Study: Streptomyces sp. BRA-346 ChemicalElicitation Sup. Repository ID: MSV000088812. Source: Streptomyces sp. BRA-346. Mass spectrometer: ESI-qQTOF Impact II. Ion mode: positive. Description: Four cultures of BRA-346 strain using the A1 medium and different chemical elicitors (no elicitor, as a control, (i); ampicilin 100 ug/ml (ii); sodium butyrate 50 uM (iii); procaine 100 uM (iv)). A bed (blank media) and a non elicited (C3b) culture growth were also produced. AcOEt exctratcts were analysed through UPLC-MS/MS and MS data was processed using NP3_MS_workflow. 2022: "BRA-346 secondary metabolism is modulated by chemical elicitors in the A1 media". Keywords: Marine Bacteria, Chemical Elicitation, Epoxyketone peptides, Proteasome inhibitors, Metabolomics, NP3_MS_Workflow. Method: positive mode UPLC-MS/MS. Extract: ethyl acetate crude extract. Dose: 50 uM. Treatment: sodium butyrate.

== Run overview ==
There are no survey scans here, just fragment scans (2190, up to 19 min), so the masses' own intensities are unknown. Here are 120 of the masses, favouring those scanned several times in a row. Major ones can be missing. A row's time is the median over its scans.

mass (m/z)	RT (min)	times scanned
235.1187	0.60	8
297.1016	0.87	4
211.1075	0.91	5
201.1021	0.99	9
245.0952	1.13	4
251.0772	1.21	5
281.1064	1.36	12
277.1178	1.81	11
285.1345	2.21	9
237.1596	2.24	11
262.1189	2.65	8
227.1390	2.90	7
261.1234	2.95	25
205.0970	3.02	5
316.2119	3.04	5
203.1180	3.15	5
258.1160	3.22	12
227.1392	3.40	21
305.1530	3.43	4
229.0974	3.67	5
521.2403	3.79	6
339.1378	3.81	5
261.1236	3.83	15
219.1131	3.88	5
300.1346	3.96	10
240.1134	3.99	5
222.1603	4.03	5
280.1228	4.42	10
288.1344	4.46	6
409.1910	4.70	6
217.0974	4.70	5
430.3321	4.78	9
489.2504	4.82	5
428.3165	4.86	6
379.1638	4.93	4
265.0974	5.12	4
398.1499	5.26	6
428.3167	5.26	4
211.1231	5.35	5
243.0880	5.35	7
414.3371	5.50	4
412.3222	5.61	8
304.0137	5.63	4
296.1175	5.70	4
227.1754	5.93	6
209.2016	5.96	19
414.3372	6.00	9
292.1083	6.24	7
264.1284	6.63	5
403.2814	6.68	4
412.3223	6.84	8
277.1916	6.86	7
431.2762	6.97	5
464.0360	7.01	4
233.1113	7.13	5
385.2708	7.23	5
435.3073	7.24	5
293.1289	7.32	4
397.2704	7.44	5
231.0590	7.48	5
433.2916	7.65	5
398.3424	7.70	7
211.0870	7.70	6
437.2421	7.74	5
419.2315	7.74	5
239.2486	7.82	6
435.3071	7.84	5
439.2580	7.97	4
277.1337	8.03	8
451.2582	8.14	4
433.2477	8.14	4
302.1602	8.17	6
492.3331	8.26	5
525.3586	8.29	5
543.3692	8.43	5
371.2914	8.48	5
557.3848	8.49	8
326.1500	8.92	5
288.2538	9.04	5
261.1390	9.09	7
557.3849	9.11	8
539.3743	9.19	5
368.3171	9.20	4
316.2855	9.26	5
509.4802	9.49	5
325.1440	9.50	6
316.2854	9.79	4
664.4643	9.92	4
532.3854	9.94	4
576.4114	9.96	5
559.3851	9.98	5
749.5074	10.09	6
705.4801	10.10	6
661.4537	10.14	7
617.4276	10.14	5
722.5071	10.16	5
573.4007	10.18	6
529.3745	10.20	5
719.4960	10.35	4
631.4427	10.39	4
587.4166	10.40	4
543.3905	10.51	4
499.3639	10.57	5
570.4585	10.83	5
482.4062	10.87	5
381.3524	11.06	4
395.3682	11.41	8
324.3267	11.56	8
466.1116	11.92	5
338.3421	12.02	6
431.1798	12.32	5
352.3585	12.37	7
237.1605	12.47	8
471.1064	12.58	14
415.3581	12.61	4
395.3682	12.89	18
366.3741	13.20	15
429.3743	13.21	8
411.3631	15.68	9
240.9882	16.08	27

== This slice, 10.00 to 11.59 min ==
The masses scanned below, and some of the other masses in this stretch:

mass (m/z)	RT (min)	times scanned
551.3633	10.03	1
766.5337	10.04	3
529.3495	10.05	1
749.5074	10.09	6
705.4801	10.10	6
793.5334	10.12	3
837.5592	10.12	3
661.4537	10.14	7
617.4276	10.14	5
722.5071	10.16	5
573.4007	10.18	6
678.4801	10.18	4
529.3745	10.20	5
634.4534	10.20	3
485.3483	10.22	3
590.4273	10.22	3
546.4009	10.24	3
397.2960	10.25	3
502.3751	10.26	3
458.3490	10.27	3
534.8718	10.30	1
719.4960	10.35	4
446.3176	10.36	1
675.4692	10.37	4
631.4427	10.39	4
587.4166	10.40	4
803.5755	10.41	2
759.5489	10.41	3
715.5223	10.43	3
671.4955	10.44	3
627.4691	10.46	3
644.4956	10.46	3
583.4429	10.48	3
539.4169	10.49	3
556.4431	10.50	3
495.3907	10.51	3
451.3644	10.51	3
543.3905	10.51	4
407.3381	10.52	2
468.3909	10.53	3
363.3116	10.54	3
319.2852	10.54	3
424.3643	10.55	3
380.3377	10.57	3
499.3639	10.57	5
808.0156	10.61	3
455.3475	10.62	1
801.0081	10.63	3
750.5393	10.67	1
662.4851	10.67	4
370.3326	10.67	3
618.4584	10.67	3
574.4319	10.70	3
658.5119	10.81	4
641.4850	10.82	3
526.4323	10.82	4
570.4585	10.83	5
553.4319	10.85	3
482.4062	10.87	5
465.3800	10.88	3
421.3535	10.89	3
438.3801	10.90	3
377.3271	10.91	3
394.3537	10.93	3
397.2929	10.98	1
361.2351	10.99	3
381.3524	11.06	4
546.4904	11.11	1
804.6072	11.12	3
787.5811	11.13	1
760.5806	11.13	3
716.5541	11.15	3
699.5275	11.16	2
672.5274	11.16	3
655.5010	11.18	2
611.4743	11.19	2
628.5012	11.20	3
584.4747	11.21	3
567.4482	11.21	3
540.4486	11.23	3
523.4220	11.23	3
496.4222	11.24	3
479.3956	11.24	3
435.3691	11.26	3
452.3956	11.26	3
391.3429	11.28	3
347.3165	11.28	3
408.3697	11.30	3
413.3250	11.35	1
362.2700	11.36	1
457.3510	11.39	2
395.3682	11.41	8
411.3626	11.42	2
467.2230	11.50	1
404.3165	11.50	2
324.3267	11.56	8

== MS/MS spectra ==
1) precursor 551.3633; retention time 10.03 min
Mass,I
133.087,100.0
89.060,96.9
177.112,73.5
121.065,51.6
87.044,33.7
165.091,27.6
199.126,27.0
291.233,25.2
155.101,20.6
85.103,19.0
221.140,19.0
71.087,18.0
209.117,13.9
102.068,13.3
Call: Low-mass fragments fit 133.087 C6H13O3+, 121.065 C8H9O+, 89.060 C4H9O2+, 87.044 C4H7O2+. Possible markers: 133.087 (polyethylene glycol unit), 89.060 (polyethylene glycol unit).

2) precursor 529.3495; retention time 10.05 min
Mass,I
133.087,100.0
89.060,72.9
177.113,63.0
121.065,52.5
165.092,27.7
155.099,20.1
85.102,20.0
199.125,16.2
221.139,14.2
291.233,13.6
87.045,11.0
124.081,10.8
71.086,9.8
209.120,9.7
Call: Low-mass fragments fit 165.092 C10H13O2+, 133.087 C6H13O3+, 121.065 C8H9O+, 89.060 C4H9O2+, 87.045 C4H7O2+, 85.102 C6H13+, 71.086 C5H11+. Possible markers: 133.087 (polyethylene glycol unit), 89.060 (polyethylene glycol unit).

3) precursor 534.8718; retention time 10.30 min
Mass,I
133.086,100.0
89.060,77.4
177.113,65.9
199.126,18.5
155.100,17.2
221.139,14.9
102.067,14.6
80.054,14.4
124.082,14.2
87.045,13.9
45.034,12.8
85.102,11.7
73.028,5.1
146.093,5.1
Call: Low-mass fragments fit 146.093 C5H12N3O2+, 89.060 C4H9O2+, 87.045 C4H7O2+, 85.102 C6H13+, 73.028 C3H5O2+, 45.034 C2H5O+. Possible markers: 89.060 (polyethylene glycol unit).

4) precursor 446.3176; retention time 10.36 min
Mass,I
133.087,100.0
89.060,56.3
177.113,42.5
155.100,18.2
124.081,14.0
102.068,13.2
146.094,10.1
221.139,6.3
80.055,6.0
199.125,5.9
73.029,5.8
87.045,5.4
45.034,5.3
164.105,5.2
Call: Low-mass fragments fit 133.087 C6H13O3+, 89.060 C4H9O2+, 87.045 C4H7O2+, 73.029 C3H5O2+, 45.034 C2H5O+. Possible markers: 133.087 (polyethylene glycol unit), 89.060 (polyethylene glycol unit).

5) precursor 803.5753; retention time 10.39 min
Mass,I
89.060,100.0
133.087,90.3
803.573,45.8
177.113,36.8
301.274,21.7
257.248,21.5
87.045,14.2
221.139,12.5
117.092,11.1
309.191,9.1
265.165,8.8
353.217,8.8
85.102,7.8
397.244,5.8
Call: Ion C40H83O15+, likely [M+H]+ of C40H82O15; structure open. Class: Organooxygen compounds.
Annotated peaks:
- m/z 803.573 C40H83O15+ (precursor)
- m/z 397.244 C18H37O9+
- m/z 309.191 C14H29O7+
- m/z 301.274 C18H37O3+
- m/z 265.165 C12H25O6+
- m/z 257.248 C16H33O2+
- m/z 221.139 C10H21O5+
- m/z 177.113 C8H17O4+
- m/z 133.087 C6H13O3+
- m/z 117.092 C6H13O2+
- m/z 89.060 C4H9O2+
- m/z 87.045 C4H7O2+
- m/z 85.102 C6H13+
Candidates for C40H82O15 [M+H]+, with the chance of each:
- CCCCCCCCCCCCOCCOCCOCCOCCOCCOCCOCCOCCOCCOCCOCCOCCOCCOCCO: 0.44
- other: 0.56

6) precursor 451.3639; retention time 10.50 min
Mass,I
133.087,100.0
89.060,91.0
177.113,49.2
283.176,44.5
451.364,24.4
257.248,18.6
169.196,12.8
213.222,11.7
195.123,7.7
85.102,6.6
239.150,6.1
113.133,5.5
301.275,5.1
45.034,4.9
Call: [M+H]+ of C24H50O7; a weak lead is Hexaethylene glycol monododecyl ether, CCCCCCCCCCCCOCCOCCOCCOCCOCCOCCO or something close to it. Class: Organooxygen compounds.
Annotated peaks:
- m/z 451.364 C24H51O7+ (precursor)
- m/z 301.275 C18H37O3+
- m/z 283.176 C12H27O7+
- m/z 257.248 C16H33O2+
- m/z 239.150 C10H23O6+
- m/z 213.222 C14H29O+
- m/z 195.123 C8H19O5+
- m/z 169.196 C12H25+
- m/z 113.133 C8H17+
- m/z 85.102 C6H13+
- m/z 45.034 C2H5O+

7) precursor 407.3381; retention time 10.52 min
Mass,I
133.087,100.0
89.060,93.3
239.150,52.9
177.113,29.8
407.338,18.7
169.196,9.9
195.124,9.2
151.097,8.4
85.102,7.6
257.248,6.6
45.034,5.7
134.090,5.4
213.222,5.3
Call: Laureth-5, C22H46O6, [M+H]+, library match (level 2). SMILES C(CCC)CCCCCCCCOCCOCCOCCOCCOCCO Chain isomers are possible.
Annotated peaks:
- m/z 407.338 C22H47O6+ (precursor)
- m/z 239.150 C10H23O6+
- m/z 195.124 C8H19O5+
- m/z 169.196 C12H25+
- m/z 151.097 C6H15O4+
- m/z 85.102 C6H13+
- m/z 45.034 C2H5O+

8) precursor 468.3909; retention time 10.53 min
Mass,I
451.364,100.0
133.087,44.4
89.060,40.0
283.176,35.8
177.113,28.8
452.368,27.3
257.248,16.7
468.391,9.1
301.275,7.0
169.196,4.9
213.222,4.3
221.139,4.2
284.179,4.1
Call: Appears at about the same time as scan 6, and together they fit one molecule, C24H50O7, as [M+H]+ there and [M+NH4]+ here. [M+NH4]+ of C24H50O7; probably Hexaethylene glycol monododecyl ether, CCCCCCCCCCCCOCCOCCOCCOCCOCCOCCO or a near isomer.
Annotated peaks:
- m/z 468.391 C24H54NO7+ (precursor)
- m/z 451.364 C24H51O7+
- m/z 283.176 C12H27O7+
- m/z 257.248 C16H33O2+
- m/z 213.222 C14H29O+
- m/z 169.196 C12H25+

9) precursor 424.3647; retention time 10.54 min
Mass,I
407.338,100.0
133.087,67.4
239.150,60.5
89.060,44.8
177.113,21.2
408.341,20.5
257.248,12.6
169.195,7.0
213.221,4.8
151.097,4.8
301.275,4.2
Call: Comes out with scan 7, and the two masses fit one molecule, C22H46O6, as [M+H]+ there and [M+NH4]+ here. [M+NH4]+ of C22H46O6; probably Laureth-5, CCCCCCCCCCCCOCCOCCOCCOCCOCCO or a near isomer. Class: Organooxygen compounds.
Annotated peaks:
- m/z 407.338 C22H47O6+
- m/z 239.150 C10H23O6+
- m/z 213.221 C14H29O+
- m/z 169.195 C12H25+
- m/z 151.097 C6H15O4+

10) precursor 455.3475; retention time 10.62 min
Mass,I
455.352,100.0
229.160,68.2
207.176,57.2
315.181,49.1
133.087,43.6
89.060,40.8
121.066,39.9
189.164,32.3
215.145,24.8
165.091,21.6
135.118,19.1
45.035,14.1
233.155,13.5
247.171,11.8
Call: Low-mass fragments fit 135.118 C10H15+, 133.087 C6H13O3+, 121.066 C8H9O+, 89.060 C4H9O2+. Possible markers: 133.087 (polyethylene glycol unit), 89.060 (polyethylene glycol unit).

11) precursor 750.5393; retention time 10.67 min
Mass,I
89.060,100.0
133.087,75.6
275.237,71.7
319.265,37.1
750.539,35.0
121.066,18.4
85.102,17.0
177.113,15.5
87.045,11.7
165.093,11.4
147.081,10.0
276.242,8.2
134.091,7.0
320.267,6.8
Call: Low-mass fragments fit 133.087 C6H13O3+, 89.060 C4H9O2+, 87.045 C4H7O2+, 85.102 C6H13+. Possible markers: 133.087 (polyethylene glycol unit), 89.060 (polyethylene glycol unit).

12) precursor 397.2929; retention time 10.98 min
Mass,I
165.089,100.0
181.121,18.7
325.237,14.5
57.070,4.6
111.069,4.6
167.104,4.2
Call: No confident match or formula.

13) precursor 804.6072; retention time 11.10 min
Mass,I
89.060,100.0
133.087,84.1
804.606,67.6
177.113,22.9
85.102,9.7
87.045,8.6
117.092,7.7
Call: Ion C40H86NO14+, likely [M+NH4]+ of C40H82O14; structure open. Class: Organooxygen compounds.
Annotated peaks:
- m/z 804.606 C40H86NO14+ (precursor)
- m/z 177.113 C8H17O4+
- m/z 133.087 C6H13O3+
- m/z 117.092 C6H13O2+
- m/z 89.060 C4H9O2+
- m/z 87.045 C4H7O2+
- m/z 85.102 C6H13+
Candidates for C40H82O14 [M+NH4]+, with the chance of each:
- CCCCCCCCCCCCCCOCCOCCOCCOCCOCCOCCOCCOCCOCCOCCOCCOCCOCCO: 0.49
- other: 0.51

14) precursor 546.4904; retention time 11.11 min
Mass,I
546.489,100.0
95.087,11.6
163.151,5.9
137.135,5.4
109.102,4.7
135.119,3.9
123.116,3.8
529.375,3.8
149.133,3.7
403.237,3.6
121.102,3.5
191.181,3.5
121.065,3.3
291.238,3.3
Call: Best ion formula, uncertain: C35H64NO3+. This scan alone may not settle the call.
Annotated peaks:
- m/z 546.489 C35H64NO3+ (precursor)
- m/z 191.181 C14H23+
- m/z 149.133 C11H17+
- m/z 121.102 C9H13+
- m/z 121.065 C8H9O+
- m/z 109.102 C8H13+
- m/z 95.087 C7H11+

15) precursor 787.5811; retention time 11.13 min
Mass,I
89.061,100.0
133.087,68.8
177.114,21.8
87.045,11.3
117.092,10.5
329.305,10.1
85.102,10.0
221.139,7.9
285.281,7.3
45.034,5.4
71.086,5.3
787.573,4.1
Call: Elutes with scan 13, and together they fit one molecule, C40H82O14, as [M+NH4]+ there and [M+H]+ here. [M+H]+ of C40H82O14; a weak lead is CCCCCCCCCCCCCCOCCOCCOCCOCCOCCOCCOCCOCCOCCOCCOCCOCCOCCO or something close to it. Class: Organooxygen compounds.
Annotated peaks:
- m/z 787.573 C40H83O14+ (precursor)
- m/z 285.281 C18H37O2+
- m/z 221.139 C10H21O5+
- m/z 177.114 C8H17O4+
- m/z 133.087 C6H13O3+
- m/z 117.092 C6H13O2+
- m/z 89.061 C4H9O2+
- m/z 87.045 C4H7O2+
- m/z 85.102 C6H13+
- m/z 71.086 C5H11+
- m/z 45.034 C2H5O+

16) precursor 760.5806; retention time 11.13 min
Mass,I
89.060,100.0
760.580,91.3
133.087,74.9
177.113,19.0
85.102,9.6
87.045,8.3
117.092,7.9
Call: Ion C38H82NO13+, likely [M+NH4]+ of C38H78O13; structure open. Class: Organooxygen compounds.
Annotated peaks:
- m/z 760.580 C38H82NO13+ (precursor)
- m/z 177.113 C8H17O4+
- m/z 133.087 C6H13O3+
- m/z 117.092 C6H13O2+
- m/z 89.060 C4H9O2+
- m/z 87.045 C4H7O2+
- m/z 85.102 C6H13+

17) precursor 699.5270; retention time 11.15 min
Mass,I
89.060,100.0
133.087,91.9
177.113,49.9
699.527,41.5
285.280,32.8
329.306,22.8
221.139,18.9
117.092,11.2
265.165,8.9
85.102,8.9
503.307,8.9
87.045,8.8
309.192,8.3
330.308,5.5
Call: Ion C36H75O12+, likely [M+H]+ of C36H74O12; structure open. Class: Organooxygen compounds.
Annotated peaks:
- m/z 699.527 C36H75O12+ (precursor)
- m/z 503.307 C22H47O12+
- m/z 329.306 C20H41O3+
- m/z 309.192 C14H29O7+
- m/z 285.280 C18H37O2+
- m/z 265.165 C12H25O6+
- m/z 221.139 C10H21O5+
- m/z 177.113 C8H17O4+
- m/z 133.087 C6H13O3+
- m/z 117.092 C6H13O2+
- m/z 89.060 C4H9O2+
- m/z 87.045 C4H7O2+
- m/z 85.102 C6H13+
Candidates for C36H74O12 [M+H]+, with the chance of each:
- CCCCCCCCCCCCCCOCCOCCOCCOCCOCCOCCOCCOCCOCCOCCOCCO: 0.47
- other: 0.53

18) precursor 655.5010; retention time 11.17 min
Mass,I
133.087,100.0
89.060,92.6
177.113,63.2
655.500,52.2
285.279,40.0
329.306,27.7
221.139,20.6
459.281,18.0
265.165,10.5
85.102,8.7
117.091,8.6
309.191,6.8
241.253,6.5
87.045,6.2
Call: Ion C34H71O11+, likely [M+H]+ of C34H70O11; structure open.
Annotated peaks:
- m/z 655.500 C34H71O11+ (precursor)
- m/z 459.281 C20H43O11+
- m/z 329.306 C20H41O3+
- m/z 309.191 C14H29O7+
- m/z 285.279 C18H37O2+
- m/z 265.165 C12H25O6+
- m/z 241.253 C16H33O+
- m/z 221.139 C10H21O5+
- m/z 177.113 C8H17O4+
- m/z 133.087 C6H13O3+
- m/z 117.091 C6H13O2+
- m/z 89.060 C4H9O2+
- m/z 87.045 C4H7O2+
- m/z 85.102 C6H13+
Candidates for C34H70O11 [M+H]+, with the chance of each:
- CCCCCCCCCCCCCCOCCOCCOCCOCCOCCOCCOCCOCCOCCOCCO: 0.47
- other: 0.53

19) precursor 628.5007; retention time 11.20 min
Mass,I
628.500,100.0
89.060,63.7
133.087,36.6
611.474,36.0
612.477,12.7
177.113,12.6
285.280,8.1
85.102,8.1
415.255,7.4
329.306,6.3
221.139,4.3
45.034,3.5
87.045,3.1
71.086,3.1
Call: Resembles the [M+NH4]+ spectrum of Polidocanol (CCCCCCCCCCCCOCCOCCOCCOCCOCCOCCOCCOCCOCCO, m/z 600.4681); the precursor differs by +C2H4. 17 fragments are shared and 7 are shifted. That gives C32H66O10 ([M+NH4]+). Probably C2H4 more (chain two carbons longer, or two methyls); the site is not known. The link is tentative.
Annotated peaks:
- m/z 628.500 C32H70NO10+ (precursor)
- m/z 611.474 C32H67O10+
- m/z 415.255 C18H39O10+
- m/z 329.306 C20H41O3+
- m/z 285.280 C18H37O2+
- m/z 221.139 C10H21O5+
- m/z 177.113 C8H17O4+
- m/z 133.087 C6H13O3+
- m/z 89.060 C4H9O2+
- m/z 87.045 C4H7O2+
- m/z 85.102 C6H13+
- m/z 71.086 C5H11+
- m/z 45.034 C2H5O+

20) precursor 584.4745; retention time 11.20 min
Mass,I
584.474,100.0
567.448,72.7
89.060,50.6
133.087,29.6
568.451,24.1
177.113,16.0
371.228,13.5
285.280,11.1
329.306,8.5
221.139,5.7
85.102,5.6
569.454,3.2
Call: [M+NH4]+ of C30H62O9; a weak lead is CCCCCCCCCCCCCCOCCOCCOCCOCCOCCOCCOCCOCCO or something close to it.
Annotated peaks:
- m/z 584.474 C30H66NO9+ (precursor)
- m/z 567.448 C30H63O9+
- m/z 371.228 C16H35O9+
- m/z 285.280 C18H37O2+
- m/z 221.139 C10H21O5+
- m/z 177.113 C8H17O4+
- m/z 133.087 C6H13O3+
- m/z 89.060 C4H9O2+
- m/z 85.102 C6H13+

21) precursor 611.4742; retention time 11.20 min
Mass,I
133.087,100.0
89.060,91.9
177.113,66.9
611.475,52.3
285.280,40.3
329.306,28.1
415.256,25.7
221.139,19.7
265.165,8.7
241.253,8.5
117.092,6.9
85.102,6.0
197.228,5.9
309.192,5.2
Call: Comes out with scan 19, and together they fit one molecule, C32H66O10, as [M+NH4]+ there and [M+H]+ here. [M+H]+ of C32H66O10; probably CCCCCCCCCCCCCCOCCOCCOCCOCCOCCOCCOCCOCCOCCO or a near isomer. Class: Organooxygen compounds.
Annotated peaks:
- m/z 611.475 C32H67O10+ (precursor)
- m/z 415.256 C18H39O10+
- m/z 329.306 C20H41O3+
- m/z 309.192 C14H29O7+
- m/z 285.280 C18H37O2+
- m/z 265.165 C12H25O6+
- m/z 241.253 C16H33O+
- m/z 221.139 C10H21O5+
- m/z 177.113 C8H17O4+
- m/z 133.087 C6H13O3+
- m/z 117.092 C6H13O2+
- m/z 89.060 C4H9O2+
- m/z 85.102 C6H13+

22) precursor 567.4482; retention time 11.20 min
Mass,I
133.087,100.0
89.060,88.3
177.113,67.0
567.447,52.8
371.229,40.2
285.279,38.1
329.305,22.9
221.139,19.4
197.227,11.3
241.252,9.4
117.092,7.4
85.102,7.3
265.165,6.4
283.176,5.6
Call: Elutes with scan 20, and together they fit one molecule, C30H62O9, as [M+NH4]+ there and [M+H]+ here. So this ion is probably C30H63O9+.
Annotated peaks:
- m/z 567.447 C30H63O9+ (precursor)
- m/z 371.229 C16H35O9+
- m/z 329.305 C20H41O3+
- m/z 285.279 C18H37O2+
- m/z 283.176 C12H27O7+
- m/z 265.165 C12H25O6+
- m/z 221.139 C10H21O5+
- m/z 197.227 C14H29+
- m/z 177.113 C8H17O4+
- m/z 133.087 C6H13O3+
- m/z 117.092 C6H13O2+
- m/z 89.060 C4H9O2+
- m/z 85.102 C6H13+
Candidates for C30H62O9 [M+H]+, with the chance of each:
- CCCCCCCCCCCCCCOCCOCCOCCOCCOCCOCCOCCOCCO: 0.49
- other: 0.51

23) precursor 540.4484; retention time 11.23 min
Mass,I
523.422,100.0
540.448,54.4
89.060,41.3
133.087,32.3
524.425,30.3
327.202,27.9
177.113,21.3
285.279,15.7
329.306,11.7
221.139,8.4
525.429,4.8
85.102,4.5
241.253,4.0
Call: Ion C28H62NO8+, likely [M+NH4]+ of C28H58O8; structure open. Class: Organooxygen compounds.
Annotated peaks:
- m/z 540.448 C28H62NO8+ (precursor)
- m/z 523.422 C28H59O8+
- m/z 327.202 C14H31O8+
- m/z 285.279 C18H37O2+
- m/z 241.253 C16H33O+
- m/z 85.102 C6H13+
Candidates for C28H58O8 [M+NH4]+, with the chance of each:
- CCCCCCCCCCCCCCOCCOCCOCCOCCOCCOCCOCCO: 0.52
- other: 0.48

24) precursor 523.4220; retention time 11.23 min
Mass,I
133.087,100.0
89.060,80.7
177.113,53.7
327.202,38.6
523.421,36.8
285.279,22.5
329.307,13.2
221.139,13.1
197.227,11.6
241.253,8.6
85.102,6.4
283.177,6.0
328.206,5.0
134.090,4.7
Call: Elutes with scan 23, and together they fit one molecule, C28H58O8, as [M+NH4]+ there and [M+H]+ here. That would make the ion C28H59O8+.
Annotated peaks:
- m/z 523.421 C28H59O8+ (precursor)
- m/z 329.307 C20H41O3+
- m/z 327.202 C14H31O8+
- m/z 285.279 C18H37O2+
- m/z 283.177 C12H27O7+
- m/z 241.253 C16H33O+
- m/z 197.227 C14H29+
- m/z 85.102 C6H13+
Candidates for C28H58O8 [M+H]+, with the chance of each:
- CCCCCCCCCCCCCCOCCOCCOCCOCCOCCOCCOCCO: 0.45
- other: 0.55

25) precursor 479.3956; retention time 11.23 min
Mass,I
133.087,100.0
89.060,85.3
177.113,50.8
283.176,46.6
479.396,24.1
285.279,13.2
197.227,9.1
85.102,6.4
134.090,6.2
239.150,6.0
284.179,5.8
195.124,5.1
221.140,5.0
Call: Ion C26H55O7+, likely [M+H]+ of C26H54O7; structure open.
Annotated peaks:
- m/z 479.396 C26H55O7+ (precursor)
- m/z 285.279 C18H37O2+
- m/z 283.176 C12H27O7+
- m/z 239.150 C10H23O6+
- m/z 197.227 C14H29+
- m/z 195.124 C8H19O5+
- m/z 85.102 C6H13+
Candidates for C26H54O7 [M+H]+, with the chance of each:
- 3,6,9,12,15,18-Hexaoxadotriacontan-1-ol, CCCCCCCCCCCCCCOCCOCCOCCOCCOCCOCCO: 0.47
- other: 0.53

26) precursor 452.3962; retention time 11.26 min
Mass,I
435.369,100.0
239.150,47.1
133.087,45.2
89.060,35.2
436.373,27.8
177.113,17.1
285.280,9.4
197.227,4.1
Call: [M+NH4]+ of C24H50O6; a weak lead is CCCCCCCCCCCCCCOCCOCCOCCOCCOCCO or something close to it.
Annotated peaks:
- m/z 435.369 C24H51O6+
- m/z 239.150 C10H23O6+
- m/z 197.227 C14H29+

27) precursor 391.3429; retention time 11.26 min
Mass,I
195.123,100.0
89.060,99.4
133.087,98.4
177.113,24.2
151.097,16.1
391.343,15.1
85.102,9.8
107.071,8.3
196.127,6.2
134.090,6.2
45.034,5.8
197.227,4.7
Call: Composition C22H47O5+; not identified further. Class: Organooxygen compounds.
Annotated peaks:
- m/z 391.343 C22H47O5+ (precursor)
- m/z 197.227 C14H29+
- m/z 195.123 C8H19O5+
- m/z 151.097 C6H15O4+
- m/z 107.071 C4H11O3+
- m/z 85.102 C6H13+
- m/z 45.034 C2H5O+

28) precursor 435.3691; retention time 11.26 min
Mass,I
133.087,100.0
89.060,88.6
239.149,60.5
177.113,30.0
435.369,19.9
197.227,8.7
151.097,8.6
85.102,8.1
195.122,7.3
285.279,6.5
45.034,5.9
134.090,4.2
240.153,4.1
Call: Appears at about the same time as scan 26, and the two masses fit one molecule, C24H50O6, as [M+NH4]+ there and [M+H]+ here. That would make the ion C24H51O6+.
Annotated peaks:
- m/z 435.369 C24H51O6+ (precursor)
- m/z 239.149 C10H23O6+
- m/z 197.227 C14H29+
- m/z 151.097 C6H15O4+
- m/z 85.102 C6H13+
- m/z 45.034 C2H5O+

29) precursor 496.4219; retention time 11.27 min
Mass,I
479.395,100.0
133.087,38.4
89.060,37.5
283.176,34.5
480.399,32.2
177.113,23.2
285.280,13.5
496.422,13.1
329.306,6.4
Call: Elutes with scan 25, and the two masses fit one molecule, C26H54O7, as [M+H]+ there and [M+NH4]+ here. [M+NH4]+ of C26H54O7; a weak lead is 3,6,9,12,15,18-Hexaoxadotriacontan-1-ol, CCCCCCCCCCCCCCOCCOCCOCCOCCOCCOCCO or something close to it. Class: Organooxygen compounds.
Annotated peaks:
- m/z 496.422 C26H58NO7+ (precursor)
- m/z 479.395 C26H55O7+
- m/z 283.176 C12H27O7+

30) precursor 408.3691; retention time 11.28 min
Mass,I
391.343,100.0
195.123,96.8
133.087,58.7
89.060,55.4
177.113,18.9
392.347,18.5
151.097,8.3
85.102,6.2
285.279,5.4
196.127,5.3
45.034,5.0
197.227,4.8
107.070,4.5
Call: [M+NH4]+ of C22H46O5; a weak lead is 2-[2-[2-(2-tetradecoxyethoxy)ethoxy]ethoxy]ethanol, CCCCCCCCCCCCCCOCCOCCOCCOCCO or something close to it. Class: Organooxygen compounds.
Annotated peaks:
- m/z 391.343 C22H47O5+
- m/z 197.227 C14H29+
- m/z 195.123 C8H19O5+
- m/z 151.097 C6H15O4+
- m/z 107.070 C4H11O3+
- m/z 85.102 C6H13+
- m/z 45.034 C2H5O+

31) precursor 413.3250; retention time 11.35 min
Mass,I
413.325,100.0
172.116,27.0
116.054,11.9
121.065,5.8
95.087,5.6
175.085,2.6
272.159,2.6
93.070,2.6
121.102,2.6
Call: Elutes with scan 30, and the two masses fit one molecule, C22H46O5, as [M+NH4]+ there and [M+Na]+ here. The ion is then C22H46NaO5+.

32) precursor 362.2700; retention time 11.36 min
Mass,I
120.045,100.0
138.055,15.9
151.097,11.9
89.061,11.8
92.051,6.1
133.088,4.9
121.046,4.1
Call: Ion C22H36NO3+, likely [M+H]+ of C22H35NO3; structure open.
Annotated peaks:
- m/z 120.045 C7H6NO+
- m/z 92.051 C6H6N+
Candidates for C22H35NO3 [M+H]+, with the chance of each:
- 2-(pentadecanoylamino)benzoic acid, CCCCCCCCCCCCCCC(=O)Nc1ccccc1C(=O)O: 0.07
- other: 0.93

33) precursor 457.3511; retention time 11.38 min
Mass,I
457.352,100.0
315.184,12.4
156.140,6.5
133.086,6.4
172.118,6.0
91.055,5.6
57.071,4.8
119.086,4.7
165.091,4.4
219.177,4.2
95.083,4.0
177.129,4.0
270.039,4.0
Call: Best ion formula, uncertain: C24H50NaO6+. This ion alone may not settle the call.

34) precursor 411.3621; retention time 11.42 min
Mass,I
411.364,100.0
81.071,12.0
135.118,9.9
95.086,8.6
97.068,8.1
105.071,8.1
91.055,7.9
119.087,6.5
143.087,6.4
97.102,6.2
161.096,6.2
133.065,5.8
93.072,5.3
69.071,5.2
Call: Best ion formula, uncertain: C29H47O+.
Annotated peaks:
- m/z 411.364 C29H47O+ (precursor)
- m/z 135.118 C10H15+
- m/z 133.065 C9H9O+
- m/z 119.087 C9H11+
- m/z 105.071 C8H9+
- m/z 97.102 C7H13+
- m/z 95.086 C7H11+
- m/z 91.055 C7H7+
- m/z 81.071 C6H9+
- m/z 69.071 C5H9+

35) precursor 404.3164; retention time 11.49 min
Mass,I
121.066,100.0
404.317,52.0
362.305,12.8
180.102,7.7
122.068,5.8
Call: Ion C25H42NO3+, likely [M+H]+ of C25H41NO3; structure open.
Annotated peaks:
- m/z 404.317 C25H42NO3+ (precursor)
- m/z 362.305 C23H40NO2+
- m/z 180.102 C10H14NO2+
- m/z 121.066 C8H9O+

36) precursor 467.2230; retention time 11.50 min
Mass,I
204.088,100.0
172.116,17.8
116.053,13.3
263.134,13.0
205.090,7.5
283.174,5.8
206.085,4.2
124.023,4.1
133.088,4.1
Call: Not annotated.

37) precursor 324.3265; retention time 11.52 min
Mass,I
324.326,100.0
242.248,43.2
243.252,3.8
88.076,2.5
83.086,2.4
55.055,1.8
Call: Ion C21H42NO+, likely [M+H]+ of C21H41NO; structure open.
Annotated peaks:
- m/z 324.326 C21H42NO+ (precursor)
- m/z 242.248 C15H32NO+
- m/z 88.076 C4H10NO+
- m/z 83.086 C6H11+
- m/z 55.055 C4H7+
Candidates for C21H41NO [M+H]+, with the chance of each:
- CCCCCCCCCCCCCCC(=O)NC1CCCCC1 (in silico): 0.23
- other: 0.77

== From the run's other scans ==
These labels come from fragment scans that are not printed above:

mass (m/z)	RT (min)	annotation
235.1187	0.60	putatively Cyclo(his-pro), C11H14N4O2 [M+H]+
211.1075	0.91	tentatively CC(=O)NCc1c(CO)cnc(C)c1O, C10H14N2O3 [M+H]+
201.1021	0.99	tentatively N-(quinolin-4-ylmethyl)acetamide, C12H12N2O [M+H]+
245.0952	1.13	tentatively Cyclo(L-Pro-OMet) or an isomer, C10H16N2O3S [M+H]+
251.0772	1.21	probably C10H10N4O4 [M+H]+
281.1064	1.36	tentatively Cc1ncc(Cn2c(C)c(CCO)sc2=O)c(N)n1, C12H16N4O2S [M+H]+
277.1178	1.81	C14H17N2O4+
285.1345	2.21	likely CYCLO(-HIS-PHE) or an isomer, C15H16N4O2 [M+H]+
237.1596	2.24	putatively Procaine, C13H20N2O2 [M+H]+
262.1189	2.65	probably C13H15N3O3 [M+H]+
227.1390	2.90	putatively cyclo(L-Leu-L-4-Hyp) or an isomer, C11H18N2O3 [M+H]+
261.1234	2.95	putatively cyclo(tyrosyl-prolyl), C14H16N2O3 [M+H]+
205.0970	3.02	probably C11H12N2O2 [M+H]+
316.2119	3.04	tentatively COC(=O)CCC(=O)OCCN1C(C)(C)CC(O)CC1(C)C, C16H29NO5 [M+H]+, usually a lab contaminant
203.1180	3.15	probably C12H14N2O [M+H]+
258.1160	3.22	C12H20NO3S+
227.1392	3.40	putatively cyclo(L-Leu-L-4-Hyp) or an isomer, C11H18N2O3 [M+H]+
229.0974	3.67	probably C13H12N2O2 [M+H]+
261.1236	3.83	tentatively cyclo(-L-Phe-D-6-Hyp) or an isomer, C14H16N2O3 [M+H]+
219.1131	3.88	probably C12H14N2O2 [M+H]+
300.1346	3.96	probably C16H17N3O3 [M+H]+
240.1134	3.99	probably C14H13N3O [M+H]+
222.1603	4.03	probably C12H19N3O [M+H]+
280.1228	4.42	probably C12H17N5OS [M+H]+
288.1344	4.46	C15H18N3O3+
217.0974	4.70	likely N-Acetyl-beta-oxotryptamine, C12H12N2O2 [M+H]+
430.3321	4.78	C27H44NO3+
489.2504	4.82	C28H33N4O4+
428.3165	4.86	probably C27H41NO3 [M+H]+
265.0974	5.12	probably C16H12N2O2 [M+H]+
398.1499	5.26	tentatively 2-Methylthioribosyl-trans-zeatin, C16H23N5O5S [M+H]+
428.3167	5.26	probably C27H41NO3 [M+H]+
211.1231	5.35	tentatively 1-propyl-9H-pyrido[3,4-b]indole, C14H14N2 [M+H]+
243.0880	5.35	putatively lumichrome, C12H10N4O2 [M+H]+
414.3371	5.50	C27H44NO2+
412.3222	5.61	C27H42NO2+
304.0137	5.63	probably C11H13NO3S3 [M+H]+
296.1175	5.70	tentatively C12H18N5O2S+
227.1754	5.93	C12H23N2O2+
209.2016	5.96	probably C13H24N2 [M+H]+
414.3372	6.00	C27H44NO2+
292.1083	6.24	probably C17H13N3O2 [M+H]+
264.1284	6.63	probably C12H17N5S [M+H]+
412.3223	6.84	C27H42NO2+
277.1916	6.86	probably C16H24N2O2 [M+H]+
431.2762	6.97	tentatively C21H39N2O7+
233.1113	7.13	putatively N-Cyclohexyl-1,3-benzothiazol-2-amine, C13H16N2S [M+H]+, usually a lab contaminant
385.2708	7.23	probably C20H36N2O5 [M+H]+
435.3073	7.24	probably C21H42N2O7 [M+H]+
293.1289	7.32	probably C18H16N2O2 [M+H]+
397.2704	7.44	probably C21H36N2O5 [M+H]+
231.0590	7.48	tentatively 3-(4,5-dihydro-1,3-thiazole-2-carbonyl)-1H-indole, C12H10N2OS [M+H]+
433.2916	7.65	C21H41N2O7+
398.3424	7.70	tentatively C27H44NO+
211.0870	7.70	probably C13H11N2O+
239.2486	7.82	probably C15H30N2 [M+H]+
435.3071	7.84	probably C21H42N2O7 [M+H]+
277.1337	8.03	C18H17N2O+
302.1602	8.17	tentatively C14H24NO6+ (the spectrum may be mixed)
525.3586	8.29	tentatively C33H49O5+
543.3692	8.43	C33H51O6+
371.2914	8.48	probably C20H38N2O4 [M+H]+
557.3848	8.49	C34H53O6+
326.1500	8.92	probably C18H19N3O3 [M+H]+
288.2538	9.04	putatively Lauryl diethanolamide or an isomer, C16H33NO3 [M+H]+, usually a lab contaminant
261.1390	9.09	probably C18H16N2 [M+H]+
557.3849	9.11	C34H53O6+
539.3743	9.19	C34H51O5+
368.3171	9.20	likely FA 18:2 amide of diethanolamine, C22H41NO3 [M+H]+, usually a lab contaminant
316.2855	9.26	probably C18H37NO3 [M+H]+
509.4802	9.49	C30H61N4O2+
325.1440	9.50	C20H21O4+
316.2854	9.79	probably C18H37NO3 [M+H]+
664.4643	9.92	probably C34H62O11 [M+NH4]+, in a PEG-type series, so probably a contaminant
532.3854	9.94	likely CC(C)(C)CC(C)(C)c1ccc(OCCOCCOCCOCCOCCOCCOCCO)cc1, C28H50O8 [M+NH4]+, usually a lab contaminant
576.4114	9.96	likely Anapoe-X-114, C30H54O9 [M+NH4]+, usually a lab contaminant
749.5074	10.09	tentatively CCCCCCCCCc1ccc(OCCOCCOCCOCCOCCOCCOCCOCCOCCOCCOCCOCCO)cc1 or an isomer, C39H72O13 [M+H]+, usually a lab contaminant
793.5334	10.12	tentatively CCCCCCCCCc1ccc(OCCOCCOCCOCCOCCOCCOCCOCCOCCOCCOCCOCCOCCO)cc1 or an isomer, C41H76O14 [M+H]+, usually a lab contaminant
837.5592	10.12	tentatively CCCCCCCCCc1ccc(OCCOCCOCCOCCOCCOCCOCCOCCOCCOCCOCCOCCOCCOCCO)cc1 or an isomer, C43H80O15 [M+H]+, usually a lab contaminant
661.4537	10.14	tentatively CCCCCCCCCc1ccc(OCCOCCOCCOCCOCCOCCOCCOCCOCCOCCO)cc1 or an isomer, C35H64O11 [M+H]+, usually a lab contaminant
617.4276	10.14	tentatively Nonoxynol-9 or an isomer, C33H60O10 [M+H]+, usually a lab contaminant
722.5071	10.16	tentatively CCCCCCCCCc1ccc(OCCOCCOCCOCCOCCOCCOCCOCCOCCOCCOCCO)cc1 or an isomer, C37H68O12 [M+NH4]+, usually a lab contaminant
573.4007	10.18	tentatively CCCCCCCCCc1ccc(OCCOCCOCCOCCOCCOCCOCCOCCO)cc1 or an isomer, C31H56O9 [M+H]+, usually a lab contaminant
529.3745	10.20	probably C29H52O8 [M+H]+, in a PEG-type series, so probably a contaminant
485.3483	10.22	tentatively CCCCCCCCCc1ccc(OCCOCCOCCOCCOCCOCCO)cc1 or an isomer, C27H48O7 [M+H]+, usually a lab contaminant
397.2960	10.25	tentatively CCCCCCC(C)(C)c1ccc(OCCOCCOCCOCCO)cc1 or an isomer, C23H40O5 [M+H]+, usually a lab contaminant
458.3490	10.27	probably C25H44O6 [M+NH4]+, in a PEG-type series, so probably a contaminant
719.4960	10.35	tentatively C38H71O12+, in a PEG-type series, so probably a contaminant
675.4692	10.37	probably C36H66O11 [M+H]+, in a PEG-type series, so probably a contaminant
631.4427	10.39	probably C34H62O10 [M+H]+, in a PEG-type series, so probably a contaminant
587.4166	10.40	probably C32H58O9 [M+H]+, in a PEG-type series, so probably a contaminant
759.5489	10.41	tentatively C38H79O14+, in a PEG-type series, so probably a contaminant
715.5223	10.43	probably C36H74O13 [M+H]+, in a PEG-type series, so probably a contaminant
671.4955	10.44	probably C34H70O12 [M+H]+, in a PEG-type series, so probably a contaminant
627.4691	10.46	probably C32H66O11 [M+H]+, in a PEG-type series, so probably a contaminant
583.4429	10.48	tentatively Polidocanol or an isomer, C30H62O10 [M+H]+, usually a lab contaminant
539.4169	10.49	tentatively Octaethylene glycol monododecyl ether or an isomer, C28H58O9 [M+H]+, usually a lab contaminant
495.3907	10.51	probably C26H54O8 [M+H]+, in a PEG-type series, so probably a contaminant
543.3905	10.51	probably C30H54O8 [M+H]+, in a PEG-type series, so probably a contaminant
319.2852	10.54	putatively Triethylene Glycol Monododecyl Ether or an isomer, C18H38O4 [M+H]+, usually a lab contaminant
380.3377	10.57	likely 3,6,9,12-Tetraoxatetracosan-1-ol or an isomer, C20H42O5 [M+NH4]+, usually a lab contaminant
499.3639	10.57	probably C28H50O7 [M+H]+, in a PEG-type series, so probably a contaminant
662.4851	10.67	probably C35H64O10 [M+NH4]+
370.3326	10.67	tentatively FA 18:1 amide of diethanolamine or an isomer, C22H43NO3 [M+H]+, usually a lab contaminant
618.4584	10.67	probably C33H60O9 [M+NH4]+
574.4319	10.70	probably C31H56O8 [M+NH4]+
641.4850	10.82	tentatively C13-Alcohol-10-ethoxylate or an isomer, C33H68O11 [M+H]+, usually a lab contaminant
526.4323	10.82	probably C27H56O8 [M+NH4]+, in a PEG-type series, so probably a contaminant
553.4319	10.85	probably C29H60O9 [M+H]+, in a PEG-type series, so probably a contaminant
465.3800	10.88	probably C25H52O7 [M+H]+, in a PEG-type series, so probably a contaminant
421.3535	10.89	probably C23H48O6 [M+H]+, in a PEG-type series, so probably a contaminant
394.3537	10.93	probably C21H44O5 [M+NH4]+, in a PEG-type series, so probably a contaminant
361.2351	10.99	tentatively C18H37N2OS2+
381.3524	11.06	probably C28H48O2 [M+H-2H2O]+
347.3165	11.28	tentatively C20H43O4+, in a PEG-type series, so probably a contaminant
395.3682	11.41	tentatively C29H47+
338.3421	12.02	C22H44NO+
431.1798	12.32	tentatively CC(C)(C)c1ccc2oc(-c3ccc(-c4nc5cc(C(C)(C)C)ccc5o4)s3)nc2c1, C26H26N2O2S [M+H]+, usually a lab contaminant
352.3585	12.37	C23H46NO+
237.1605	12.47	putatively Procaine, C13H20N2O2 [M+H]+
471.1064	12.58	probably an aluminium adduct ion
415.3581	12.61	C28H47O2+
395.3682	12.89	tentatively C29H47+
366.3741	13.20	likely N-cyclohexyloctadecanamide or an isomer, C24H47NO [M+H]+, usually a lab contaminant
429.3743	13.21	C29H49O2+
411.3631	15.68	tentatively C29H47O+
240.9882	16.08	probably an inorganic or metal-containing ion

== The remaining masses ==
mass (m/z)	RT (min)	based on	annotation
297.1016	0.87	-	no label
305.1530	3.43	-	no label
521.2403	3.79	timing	probably [2M+H]+ of the molecule that gives 261.1236 (tentatively cyclo(-L-Phe-D-6-Hyp) or an isomer)
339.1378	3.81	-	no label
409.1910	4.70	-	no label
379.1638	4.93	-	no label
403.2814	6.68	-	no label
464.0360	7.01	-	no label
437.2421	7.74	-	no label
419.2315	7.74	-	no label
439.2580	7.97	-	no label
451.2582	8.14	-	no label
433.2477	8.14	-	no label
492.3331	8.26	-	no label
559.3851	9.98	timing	probably [M+H]+ of the molecule that gives 576.4114 (likely Anapoe-X-114), usually a lab contaminant
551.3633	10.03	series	likely an ethoxylated polymer, one of a series with steps of C2H4O
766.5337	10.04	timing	probably [M+NH4]+ of the molecule that gives 749.5074 (C39H72O13), usually a lab contaminant
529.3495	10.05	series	likely an ethoxylated polymer, one of a series with steps of C2H4O
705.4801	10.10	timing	probably [M+H]+ of the molecule that gives 722.5071 (C37H68O12), usually a lab contaminant
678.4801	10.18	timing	probably [M+NH4]+ of the molecule that gives 661.4537 (C35H64O11), usually a lab contaminant
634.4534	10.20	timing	probably [M+NH4]+ of the molecule that gives 617.4276 (tentatively Nonoxynol-9 or an isomer), usually a lab contaminant
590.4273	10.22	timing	probably [M+NH4]+ of the molecule that gives 573.4007 (tentatively CCCCCCCCCc1ccc(OCCOCCOCCOCCOCCOCCOCCOCCO)cc1 or an isomer), usually a lab contaminant
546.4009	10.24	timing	probably [M+NH4]+ of the molecule that gives 529.3745 (C29H52O8), in a PEG-type series, so probably a contaminant
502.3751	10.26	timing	probably [M+NH4]+ of the molecule that gives 485.3483 (tentatively CCCCCCCCCc1ccc(OCCOCCOCCOCCOCCOCCO)cc1 or an isomer), usually a lab contaminant
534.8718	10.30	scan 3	no label
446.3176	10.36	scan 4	no label
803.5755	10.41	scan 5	probably C40H82O15 [M+H]+, in a PEG-type series, so probably a contaminant
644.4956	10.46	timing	probably [M+NH4]+ of the molecule that gives 627.4691 (C32H66O11), in a PEG-type series, so probably a contaminant
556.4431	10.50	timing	probably [M+NH4]+ of the molecule that gives 539.4169 (tentatively Octaethylene glycol monododecyl ether or an isomer), usually a lab contaminant
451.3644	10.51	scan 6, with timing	probably [M+H]+ of the molecule that gives 468.3909 (likely Hexaethylene glycol monododecyl ether or an isomer), usually a lab contaminant
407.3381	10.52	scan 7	putatively Laureth-5 or an isomer, C22H46O6 [M+H]+, usually a lab contaminant
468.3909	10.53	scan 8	likely Hexaethylene glycol monododecyl ether or an isomer, C24H50O7 [M+NH4]+, usually a lab contaminant
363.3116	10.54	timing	probably [M+H]+ of the molecule that gives 380.3377 (likely 3,6,9,12-Tetraoxatetracosan-1-ol or an isomer), usually a lab contaminant
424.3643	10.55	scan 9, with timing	probably [M+NH4]+ of the molecule that gives 407.3381 (putatively Laureth-5 or an isomer), usually a lab contaminant
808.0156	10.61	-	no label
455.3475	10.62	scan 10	no label
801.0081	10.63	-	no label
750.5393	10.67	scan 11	no label
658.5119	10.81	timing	probably [M+NH4]+ of the molecule that gives 641.4850 (tentatively C13-Alcohol-10-ethoxylate or an isomer), usually a lab contaminant
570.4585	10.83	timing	probably [M+NH4]+ of the molecule that gives 553.4319 (C29H60O9), in a PEG-type series, so probably a contaminant
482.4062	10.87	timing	probably [M+NH4]+ of the molecule that gives 465.3800 (C25H52O7), in a PEG-type series, so probably a contaminant
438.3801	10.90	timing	probably [M+NH4]+ of the molecule that gives 421.3535 (C23H48O6), in a PEG-type series, so probably a contaminant
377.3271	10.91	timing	probably [M+H]+ of the molecule that gives 394.3537 (C21H44O5), in a PEG-type series, so probably a contaminant
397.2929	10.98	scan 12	no label
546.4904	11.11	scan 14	tentatively C35H64NO3+
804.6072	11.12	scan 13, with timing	probably [M+NH4]+ of the molecule that gives 787.5811 (C40H82O14), usually a lab contaminant
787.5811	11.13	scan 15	tentatively CCCCCCCCCCCCCCOCCOCCOCCOCCOCCOCCOCCOCCOCCOCCOCCOCCOCCO or an isomer, C40H82O14 [M+H]+, usually a lab contaminant
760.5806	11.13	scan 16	probably C38H78O13 [M+NH4]+, in a PEG-type series, so probably a contaminant
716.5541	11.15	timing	probably [M+NH4]+ of the molecule that gives 699.5275 (C36H74O12), in a PEG-type series, so probably a contaminant
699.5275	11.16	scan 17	probably C36H74O12 [M+H]+, in a PEG-type series, so probably a contaminant
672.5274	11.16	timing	probably [M+NH4]+ of the molecule that gives 655.5010 (C34H70O11), in a PEG-type series, so probably a contaminant
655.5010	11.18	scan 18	probably C34H70O11 [M+H]+, in a PEG-type series, so probably a contaminant
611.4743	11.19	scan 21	likely CCCCCCCCCCCCCCOCCOCCOCCOCCOCCOCCOCCOCCOCCO or an isomer, C32H66O10 [M+H]+, usually a lab contaminant
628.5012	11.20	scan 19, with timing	probably [M+NH4]+ of the molecule that gives 611.4743 (likely CCCCCCCCCCCCCCOCCOCCOCCOCCOCCOCCOCCOCCOCCO or an isomer), usually a lab contaminant
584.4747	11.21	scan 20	tentatively CCCCCCCCCCCCCCOCCOCCOCCOCCOCCOCCOCCOCCO or an isomer, C30H62O9 [M+NH4]+, usually a lab contaminant
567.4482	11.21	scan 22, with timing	probably [M+H]+ of the molecule that gives 584.4747 (tentatively CCCCCCCCCCCCCCOCCOCCOCCOCCOCCOCCOCCOCCO or an isomer), usually a lab contaminant
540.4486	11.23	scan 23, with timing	probably [M+NH4]+ of the molecule that gives 523.4220 (C28H58O8), in a PEG-type series, so probably a contaminant
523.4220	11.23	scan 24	probably C28H58O8 [M+H]+, in a PEG-type series, so probably a contaminant
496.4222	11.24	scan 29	tentatively 3,6,9,12,15,18-Hexaoxadotriacontan-1-ol or an isomer, C26H54O7 [M+NH4]+, usually a lab contaminant
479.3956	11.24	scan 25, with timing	probably [M+H]+ of the molecule that gives 496.4222 (tentatively 3,6,9,12,15,18-Hexaoxadotriacontan-1-ol or an isomer), usually a lab contaminant
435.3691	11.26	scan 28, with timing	probably [M+H]+ of the molecule that gives 452.3956 (tentatively CCCCCCCCCCCCCCOCCOCCOCCOCCOCCO or an isomer), usually a lab contaminant
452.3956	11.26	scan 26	tentatively CCCCCCCCCCCCCCOCCOCCOCCOCCOCCO or an isomer, C24H50O6 [M+NH4]+, usually a lab contaminant
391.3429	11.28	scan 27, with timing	probably [M+H]+ of the molecule that gives 408.3697 (C22H46O5), usually a lab contaminant
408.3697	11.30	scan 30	tentatively 2-[2-[2-(2-tetradecoxyethoxy)ethoxy]ethoxy]ethanol or an isomer, C22H46O5 [M+NH4]+, usually a lab contaminant
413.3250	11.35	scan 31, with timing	probably [M+Na]+ of the molecule that gives 408.3697 (C22H46O5), usually a lab contaminant
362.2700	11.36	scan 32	probably C22H35NO3 [M+H]+
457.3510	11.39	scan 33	tentatively C24H50NaO6+
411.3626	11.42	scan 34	tentatively C29H47O+
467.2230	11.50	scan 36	no label
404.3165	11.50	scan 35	probably C25H41NO3 [M+H]+
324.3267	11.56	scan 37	probably C21H41NO [M+H]+
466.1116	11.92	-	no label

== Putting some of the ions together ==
- At 3.83 min, 2 masses probably come from one molecule, tentatively cyclo(-L-Phe-D-6-Hyp) or an isomer (C14H16N2O3): 261.1236 [M+H]+ and 521.2403 [2M+H]+.
- At 9.96 min, 2 masses probably come from one molecule, likely Anapoe-X-114 (C30H54O9), usually a lab contaminant: 576.4114 [M+NH4]+ and 559.3851 [M+H]+.
- At 10.09 min, 2 masses probably come from one molecule, tentatively CCCCCCCCCc1ccc(OCCOCCOCCOCCOCCOCCOCCOCCOCCOCCOCCOCCO)cc1 or an isomer (C39H72O13), usually a lab contaminant: 749.5074 [M+H]+ and 766.5337 [M+NH4]+.
- At 10.14 min, 2 masses probably come from one molecule, tentatively CCCCCCCCCc1ccc(OCCOCCOCCOCCOCCOCCOCCOCCOCCOCCO)cc1 or an isomer (C35H64O11), usually a lab contaminant: 661.4537 [M+H]+ and 678.4801 [M+NH4]+.
- At 10.14 min, 2 masses probably come from one molecule, tentatively Nonoxynol-9 or an isomer (C33H60O10), usually a lab contaminant: 617.4276 [M+H]+ and 634.4534 [M+NH4]+.
- At 10.16 min, 2 masses probably come from one molecule, tentatively CCCCCCCCCc1ccc(OCCOCCOCCOCCOCCOCCOCCOCCOCCOCCOCCO)cc1 or an isomer (C37H68O12), usually a lab contaminant: 722.5071 [M+NH4]+ and 705.4801 [M+H]+.
- At 10.18 min, 2 masses probably come from one molecule, tentatively CCCCCCCCCc1ccc(OCCOCCOCCOCCOCCOCCOCCOCCO)cc1 or an isomer (C31H56O9), usually a lab contaminant: 573.4007 [M+H]+ and 590.4273 [M+NH4]+.
- At 10.20 min, 2 masses probably come from one molecule, C29H52O8, in a PEG-type series, so probably a contaminant: 529.3745 [M+H]+ and 546.4009 [M+NH4]+.
- At 10.22 min, 2 masses probably come from one molecule, tentatively CCCCCCCCCc1ccc(OCCOCCOCCOCCOCCOCCO)cc1 or an isomer (C27H48O7), usually a lab contaminant: 485.3483 [M+H]+ and 502.3751 [M+NH4]+.
- At 10.46 min, 2 masses probably come from one molecule, C32H66O11, in a PEG-type series, so probably a contaminant: 627.4691 [M+H]+ and 644.4956 [M+NH4]+.
- At 10.49 min, 2 masses probably come from one molecule, tentatively Octaethylene glycol monododecyl ether or an isomer (C28H58O9), usually a lab contaminant: 539.4169 [M+H]+ and 556.4431 [M+NH4]+.
- At 10.52 min, 2 masses probably come from one molecule, putatively Laureth-5 or an isomer (C22H46O6), usually a lab contaminant: 407.3381 [M+H]+ and 424.3643 [M+NH4]+.
- At 10.53 min, 2 masses probably come from one molecule, likely Hexaethylene glycol monododecyl ether or an isomer (C24H50O7), usually a lab contaminant: 468.3909 [M+NH4]+ and 451.3644 [M+H]+.
- At 10.57 min, 2 masses probably come from one molecule, likely 3,6,9,12-Tetraoxatetracosan-1-ol or an isomer (C20H42O5), usually a lab contaminant: 380.3377 [M+NH4]+ and 363.3116 [M+H]+.
- At 10.82 min, 2 masses probably come from one molecule, tentatively C13-Alcohol-10-ethoxylate or an isomer (C33H68O11), usually a lab contaminant: 641.4850 [M+H]+ and 658.5119 [M+NH4]+.
- At 10.85 min, 2 masses probably come from one molecule, C29H60O9, in a PEG-type series, so probably a contaminant: 553.4319 [M+H]+ and 570.4585 [M+NH4]+.
- At 10.88 min, 2 masses probably come from one molecule, C25H52O7, in a PEG-type series, so probably a contaminant: 465.3800 [M+H]+ and 482.4062 [M+NH4]+.
- At 10.89 min, 2 masses probably come from one molecule, C23H48O6, in a PEG-type series, so probably a contaminant: 421.3535 [M+H]+ and 438.3801 [M+NH4]+.
- At 10.93 min, 2 masses probably come from one molecule, C21H44O5, in a PEG-type series, so probably a contaminant: 394.3537 [M+NH4]+ and 377.3271 [M+H]+.
- At 11.13 min, 2 masses probably come from one molecule, tentatively CCCCCCCCCCCCCCOCCOCCOCCOCCOCCOCCOCCOCCOCCOCCOCCOCCOCCO or an isomer (C40H82O14), usually a lab contaminant: 787.5811 [M+H]+ and 804.6072 [M+NH4]+.
- At 11.16 min, 2 masses probably come from one molecule, C36H74O12, in a PEG-type series, so probably a contaminant: 699.5275 [M+H]+ and 716.5541 [M+NH4]+.
- At 11.18 min, 2 masses probably come from one molecule, C34H70O11, in a PEG-type series, so probably a contaminant: 655.5010 [M+H]+ and 672.5274 [M+NH4]+.
- At 11.19 min, 2 masses probably come from one molecule, likely CCCCCCCCCCCCCCOCCOCCOCCOCCOCCOCCOCCOCCOCCO or an isomer (C32H66O10), usually a lab contaminant: 611.4743 [M+H]+ and 628.5012 [M+NH4]+.
- At 11.21 min, 2 masses probably come from one molecule, tentatively CCCCCCCCCCCCCCOCCOCCOCCOCCOCCOCCOCCOCCO or an isomer (C30H62O9), usually a lab contaminant: 584.4747 [M+NH4]+ and 567.4482 [M+H]+.
- At 11.23 min, 2 masses probably come from one molecule, C28H58O8, in a PEG-type series, so probably a contaminant: 523.4220 [M+H]+ and 540.4486 [M+NH4]+.
- At 11.24 min, 2 masses probably come from one molecule, tentatively 3,6,9,12,15,18-Hexaoxadotriacontan-1-ol or an isomer (C26H54O7), usually a lab contaminant: 496.4222 [M+NH4]+ and 479.3956 [M+H]+.
- At 11.26 min, 2 masses probably come from one molecule, tentatively CCCCCCCCCCCCCCOCCOCCOCCOCCOCCO or an isomer (C24H50O6), usually a lab contaminant: 452.3956 [M+NH4]+ and 435.3691 [M+H]+.
- At 11.30 min, 3 masses probably come from one molecule, tentatively 2-[2-[2-(2-tetradecoxyethoxy)ethoxy]ethoxy]ethanol or an isomer (C22H46O5), usually a lab contaminant: 408.3697 [M+NH4]+, 391.3429 [M+H]+ and 413.3250 [M+Na]+.